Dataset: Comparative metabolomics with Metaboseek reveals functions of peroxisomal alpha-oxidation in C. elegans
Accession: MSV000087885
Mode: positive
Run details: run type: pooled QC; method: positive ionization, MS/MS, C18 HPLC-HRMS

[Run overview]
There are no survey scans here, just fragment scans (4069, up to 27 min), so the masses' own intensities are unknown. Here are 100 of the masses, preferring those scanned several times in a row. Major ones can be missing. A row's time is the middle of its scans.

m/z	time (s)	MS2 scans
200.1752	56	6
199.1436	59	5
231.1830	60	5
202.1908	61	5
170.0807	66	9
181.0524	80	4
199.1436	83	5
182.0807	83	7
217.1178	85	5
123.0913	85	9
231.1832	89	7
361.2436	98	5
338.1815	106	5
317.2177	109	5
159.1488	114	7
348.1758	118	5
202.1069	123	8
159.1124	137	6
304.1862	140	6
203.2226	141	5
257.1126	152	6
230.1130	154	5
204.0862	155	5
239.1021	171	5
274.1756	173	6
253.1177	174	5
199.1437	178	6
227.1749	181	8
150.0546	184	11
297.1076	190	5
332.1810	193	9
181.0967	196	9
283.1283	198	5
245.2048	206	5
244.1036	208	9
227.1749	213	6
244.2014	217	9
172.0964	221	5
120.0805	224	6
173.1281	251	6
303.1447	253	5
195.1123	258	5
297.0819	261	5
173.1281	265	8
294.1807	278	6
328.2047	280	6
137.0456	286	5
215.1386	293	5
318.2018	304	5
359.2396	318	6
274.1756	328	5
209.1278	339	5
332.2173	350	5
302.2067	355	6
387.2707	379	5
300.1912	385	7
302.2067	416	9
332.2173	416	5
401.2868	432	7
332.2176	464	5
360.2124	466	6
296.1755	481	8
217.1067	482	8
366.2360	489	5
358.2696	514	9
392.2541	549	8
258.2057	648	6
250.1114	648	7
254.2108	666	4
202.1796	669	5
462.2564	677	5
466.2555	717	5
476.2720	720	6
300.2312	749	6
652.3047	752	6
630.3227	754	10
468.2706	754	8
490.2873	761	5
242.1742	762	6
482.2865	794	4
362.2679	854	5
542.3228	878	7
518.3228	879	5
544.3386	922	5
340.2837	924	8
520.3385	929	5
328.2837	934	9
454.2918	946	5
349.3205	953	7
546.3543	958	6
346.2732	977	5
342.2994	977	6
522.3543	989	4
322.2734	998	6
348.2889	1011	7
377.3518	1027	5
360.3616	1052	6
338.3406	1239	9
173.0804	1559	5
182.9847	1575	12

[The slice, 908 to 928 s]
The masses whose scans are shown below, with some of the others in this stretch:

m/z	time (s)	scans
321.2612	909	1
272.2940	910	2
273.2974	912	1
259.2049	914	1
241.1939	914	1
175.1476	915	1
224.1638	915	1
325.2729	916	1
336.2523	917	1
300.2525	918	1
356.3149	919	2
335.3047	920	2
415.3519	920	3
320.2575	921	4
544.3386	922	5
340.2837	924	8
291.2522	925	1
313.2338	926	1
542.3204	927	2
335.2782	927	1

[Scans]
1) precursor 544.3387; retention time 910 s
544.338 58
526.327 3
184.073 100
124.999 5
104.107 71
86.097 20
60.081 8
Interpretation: Fragments: 184.073 C5H15NO4P+, 124.999 C2H6O4P+, 104.107 C5H14NO+, 86.097 C5H12N+, 60.081 C3H10N+. lysophosphatidylcholine; LPC 20:4; C28H50NO7P; [M+H]+.

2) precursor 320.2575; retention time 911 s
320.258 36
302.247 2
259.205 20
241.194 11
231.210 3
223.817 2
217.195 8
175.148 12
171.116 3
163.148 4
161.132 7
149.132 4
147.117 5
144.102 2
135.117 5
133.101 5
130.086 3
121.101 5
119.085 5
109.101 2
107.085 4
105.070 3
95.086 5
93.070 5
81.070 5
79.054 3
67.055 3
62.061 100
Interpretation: Level 3: NAE 18:4 | C20H33NO2 | [M+H]+. Double-bond position and branching are not determined.

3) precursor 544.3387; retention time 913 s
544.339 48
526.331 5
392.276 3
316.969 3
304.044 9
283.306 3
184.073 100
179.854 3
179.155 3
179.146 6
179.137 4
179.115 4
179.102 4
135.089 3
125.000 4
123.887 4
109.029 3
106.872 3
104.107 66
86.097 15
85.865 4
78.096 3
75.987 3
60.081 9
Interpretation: Fragments are those of a lysophosphatidylcholine. Mass fits LPC 20:4, C28H50NO7P, as [M+H]+.

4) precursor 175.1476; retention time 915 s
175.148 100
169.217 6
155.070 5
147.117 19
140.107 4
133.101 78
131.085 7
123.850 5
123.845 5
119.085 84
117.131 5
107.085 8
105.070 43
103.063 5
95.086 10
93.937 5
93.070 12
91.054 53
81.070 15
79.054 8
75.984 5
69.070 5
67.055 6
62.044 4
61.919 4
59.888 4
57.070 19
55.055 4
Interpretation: Ion formula C13H19+; adduct and structure open. Confidence 1.00.
Possible structures for C13H20O [M+H-H2O]+ (probability):
- 2,5,5-trimethyl-1,3,6,7-tetrahydronaphthalen-2-ol, CC1(O)CC=C2C(=CCCC2(C)C)C1: 0.12
- CC1=CC2=CC(O)CC(C)(C)C2CC1 (in silico): 0.03
- other: 0.85

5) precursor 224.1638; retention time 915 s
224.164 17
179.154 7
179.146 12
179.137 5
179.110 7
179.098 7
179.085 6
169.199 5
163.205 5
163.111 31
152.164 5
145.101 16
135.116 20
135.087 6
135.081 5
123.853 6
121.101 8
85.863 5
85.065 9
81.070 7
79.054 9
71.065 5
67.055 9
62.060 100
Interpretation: Fragments: 163.111 C11H15O+, 145.101 C11H13+, 135.116 C10H15+, 62.060 C2H8NO+. A weak lead: NAE 11:3, C13H21NO2, [M+H]+. Confidence 0.63.

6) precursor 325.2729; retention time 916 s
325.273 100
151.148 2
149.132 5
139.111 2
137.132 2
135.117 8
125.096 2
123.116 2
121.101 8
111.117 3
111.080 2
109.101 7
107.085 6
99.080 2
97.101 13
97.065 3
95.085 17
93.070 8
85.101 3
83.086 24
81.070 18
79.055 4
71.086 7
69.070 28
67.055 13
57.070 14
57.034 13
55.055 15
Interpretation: Likely formula C20H38O4 ([M+H-H2O]+, ion C20H37O3+). Confidence 0.91.

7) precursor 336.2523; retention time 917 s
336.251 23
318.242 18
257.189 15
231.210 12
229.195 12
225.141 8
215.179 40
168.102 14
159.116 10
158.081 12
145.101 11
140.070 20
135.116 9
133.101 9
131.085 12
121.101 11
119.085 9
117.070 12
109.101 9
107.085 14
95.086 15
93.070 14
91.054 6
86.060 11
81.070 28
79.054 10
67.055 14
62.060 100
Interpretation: Ion formula C20H34NO3+; adduct and structure open. Confidence 1.00.

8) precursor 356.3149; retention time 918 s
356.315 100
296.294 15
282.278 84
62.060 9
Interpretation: Assigned ions: 296.294 C19H38NO+, 282.278 C18H36NO+. Ion formula C21H42NO3+; adduct and structure open. Confidence 0.99.

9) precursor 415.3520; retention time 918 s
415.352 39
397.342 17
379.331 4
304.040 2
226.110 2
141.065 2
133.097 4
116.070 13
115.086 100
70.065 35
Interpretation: Likely formula C23H46N2O4 ([M+H]+, ion C23H47N2O4+). Confidence 0.98. Class: Carboxylic acids and derivatives.
Possible structures for C23H46N2O4 [M+H]+ (probability):
- 3-hydroxyoctadecanoyl ornithine, CCCCCCCCCCCCCCCC(O)CC(=O)NC(CCCN)C(=O)O: 0.19
- other: 0.81

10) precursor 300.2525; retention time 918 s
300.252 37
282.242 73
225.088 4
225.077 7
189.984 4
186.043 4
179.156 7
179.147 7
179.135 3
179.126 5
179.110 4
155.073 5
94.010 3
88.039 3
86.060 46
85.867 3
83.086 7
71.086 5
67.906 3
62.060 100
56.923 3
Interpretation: Losses from the precursor: H2O to 282.242. Likely formula C17H33NO3 ([M+H]+, ion C17H34NO3+). Confidence 0.82.
Possible structures for C17H33NO3 [M+H]+ (probability):
- CCCCCCCCCCCCC(=O)CC(=O)NCCO (in silico): 0.06
- 2-[methyl(tetradecanoyl)amino]acetic acid, CCCCCCCCCCCCCC(=O)N(C)CC(=O)O: 0.03
- CCCCC(=O)CCCCCCCCCC(=O)NCCO (in silico): 0.03
- other: 0.88

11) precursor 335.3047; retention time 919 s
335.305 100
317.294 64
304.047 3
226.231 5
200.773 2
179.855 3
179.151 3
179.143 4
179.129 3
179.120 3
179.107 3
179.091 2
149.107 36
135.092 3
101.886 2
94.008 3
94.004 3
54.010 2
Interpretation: Losses from the precursor: H2O to 317.294. Candidate ion formulas, none certain: C21H39N2O+ 0.92. The first would be C21H38N2O as [M+H]+. If C21H39N2O+: fragments: 317.294 C21H37N2+, 179.143 C12H19O+, 149.107 C9H13N2+. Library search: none.

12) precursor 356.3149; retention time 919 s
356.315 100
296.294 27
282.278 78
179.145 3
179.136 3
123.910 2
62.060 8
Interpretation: Ion formula C21H42NO3+; adduct and structure open. Confidence 0.99.

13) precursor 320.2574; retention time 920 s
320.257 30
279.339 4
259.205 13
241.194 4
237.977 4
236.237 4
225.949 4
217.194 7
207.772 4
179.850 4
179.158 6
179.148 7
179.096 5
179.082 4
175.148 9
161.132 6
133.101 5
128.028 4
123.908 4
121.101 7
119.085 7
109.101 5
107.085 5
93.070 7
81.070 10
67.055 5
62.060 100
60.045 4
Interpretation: Assigned ions: 259.205 C18H27O+, 62.060 C2H8NO+. Lipid: NAE 18:4 (C20H33NO2, [M+H]+). Double-bond position and branching are not determined.

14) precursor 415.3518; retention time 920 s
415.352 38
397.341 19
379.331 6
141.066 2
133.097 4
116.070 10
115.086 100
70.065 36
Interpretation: Likely formula C23H46N2O4 ([M+H]+, ion C23H47N2O4+). Confidence 0.99.
Possible structures for C23H46N2O4 [M+H]+ (probability):
- 3-hydroxyoctadecanoyl ornithine, CCCCCCCCCCCCCCCC(O)CC(=O)NC(CCCN)C(=O)O: 0.20
- other: 0.80

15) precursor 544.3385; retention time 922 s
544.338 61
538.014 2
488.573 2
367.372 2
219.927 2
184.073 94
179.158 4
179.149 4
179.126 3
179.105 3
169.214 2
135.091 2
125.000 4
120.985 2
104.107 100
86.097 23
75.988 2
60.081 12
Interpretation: [M+H]+ of LPC 20:4, C28H50NO7P (rule-based lipid annotation).

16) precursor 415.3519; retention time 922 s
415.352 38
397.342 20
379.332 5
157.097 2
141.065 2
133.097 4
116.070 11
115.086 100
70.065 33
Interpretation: Likely formula C23H46N2O4 ([M+H]+, ion C23H47N2O4+). Confidence 0.98.
Possible structures for C23H46N2O4 [M+H]+ (probability):
- 3-hydroxyoctadecanoyl ornithine, CCCCCCCCCCCCCCCC(O)CC(=O)NC(CCCN)C(=O)O: 0.20
- other: 0.80

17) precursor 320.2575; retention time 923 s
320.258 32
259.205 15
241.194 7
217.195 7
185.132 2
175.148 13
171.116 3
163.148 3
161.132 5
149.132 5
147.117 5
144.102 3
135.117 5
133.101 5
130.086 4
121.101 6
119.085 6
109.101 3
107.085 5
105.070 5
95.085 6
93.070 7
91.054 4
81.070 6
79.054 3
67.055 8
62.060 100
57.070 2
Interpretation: Peaks explained: 259.205 C18H27O+, 241.194 C18H25+, 175.148 C13H19+, 93.070 C7H9+, 67.055 C5H7+, 62.060 C2H8NO+. Level 3: NAE 18:4 | C20H33NO2 | [M+H]+.

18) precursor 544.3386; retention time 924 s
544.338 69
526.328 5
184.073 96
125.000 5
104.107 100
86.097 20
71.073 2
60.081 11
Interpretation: lysophosphatidylcholine; LPC 20:4; C28H50NO7P; [M+H]+.

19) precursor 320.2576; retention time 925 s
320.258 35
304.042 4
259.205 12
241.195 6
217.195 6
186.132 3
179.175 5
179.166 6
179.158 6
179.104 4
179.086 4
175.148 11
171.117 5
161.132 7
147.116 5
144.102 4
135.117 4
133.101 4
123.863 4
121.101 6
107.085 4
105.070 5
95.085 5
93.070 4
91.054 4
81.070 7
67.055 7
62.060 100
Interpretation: Assigned ions: 259.205 C18H27O+, 62.060 C2H8NO+. Level 3: NAE 18:4 | C20H33NO2 | [M+H]+.

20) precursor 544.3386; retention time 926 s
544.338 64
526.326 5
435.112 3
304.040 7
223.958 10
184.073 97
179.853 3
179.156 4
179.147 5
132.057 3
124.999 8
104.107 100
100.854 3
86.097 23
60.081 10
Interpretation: [M+H]+ of LPC 20:4, C28H50NO7P (rule-based lipid annotation).

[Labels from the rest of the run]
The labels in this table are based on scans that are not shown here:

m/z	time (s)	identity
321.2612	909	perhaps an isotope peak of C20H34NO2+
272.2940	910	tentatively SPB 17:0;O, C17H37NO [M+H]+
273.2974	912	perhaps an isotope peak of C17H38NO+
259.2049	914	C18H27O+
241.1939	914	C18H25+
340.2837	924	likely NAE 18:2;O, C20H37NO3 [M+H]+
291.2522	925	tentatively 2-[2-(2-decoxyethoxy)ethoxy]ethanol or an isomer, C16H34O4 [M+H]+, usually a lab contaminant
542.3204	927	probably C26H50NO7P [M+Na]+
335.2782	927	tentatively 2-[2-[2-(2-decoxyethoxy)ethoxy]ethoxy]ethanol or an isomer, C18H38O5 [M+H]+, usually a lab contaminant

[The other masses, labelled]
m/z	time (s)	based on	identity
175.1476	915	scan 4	C13H19+
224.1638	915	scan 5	tentatively NAE 11:3, C13H21NO2 [M+H]+
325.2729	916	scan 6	probably C20H38O4 [M+H-H2O]+
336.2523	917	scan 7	C20H34NO3+
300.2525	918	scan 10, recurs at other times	probably C17H33NO3 [M+H]+ (perhaps background, or a peak's tail)
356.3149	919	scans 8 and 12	C21H42NO3+
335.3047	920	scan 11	unlabelled
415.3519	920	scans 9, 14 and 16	probably C23H46N2O4 [M+H]+
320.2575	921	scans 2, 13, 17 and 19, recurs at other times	NAE 18:4, C20H33NO2 [M+H]+ (perhaps background, or a peak's tail)
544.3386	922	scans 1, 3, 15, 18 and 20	LPC 20:4, C28H50NO7P [M+H]+
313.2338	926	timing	probably [M+Na]+ of the molecule that gives 291.2522 (tentatively 2-[2-(2-decoxyethoxy)ethoxy]ethanol or an isomer), usually a lab contaminant

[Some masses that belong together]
- At 925 s, 2 masses probably come from one molecule, tentatively 2-[2-(2-decoxyethoxy)ethoxy]ethanol or an isomer (C16H34O4), usually a lab contaminant: 291.2522 [M+H]+ and 313.2338 [M+Na]+.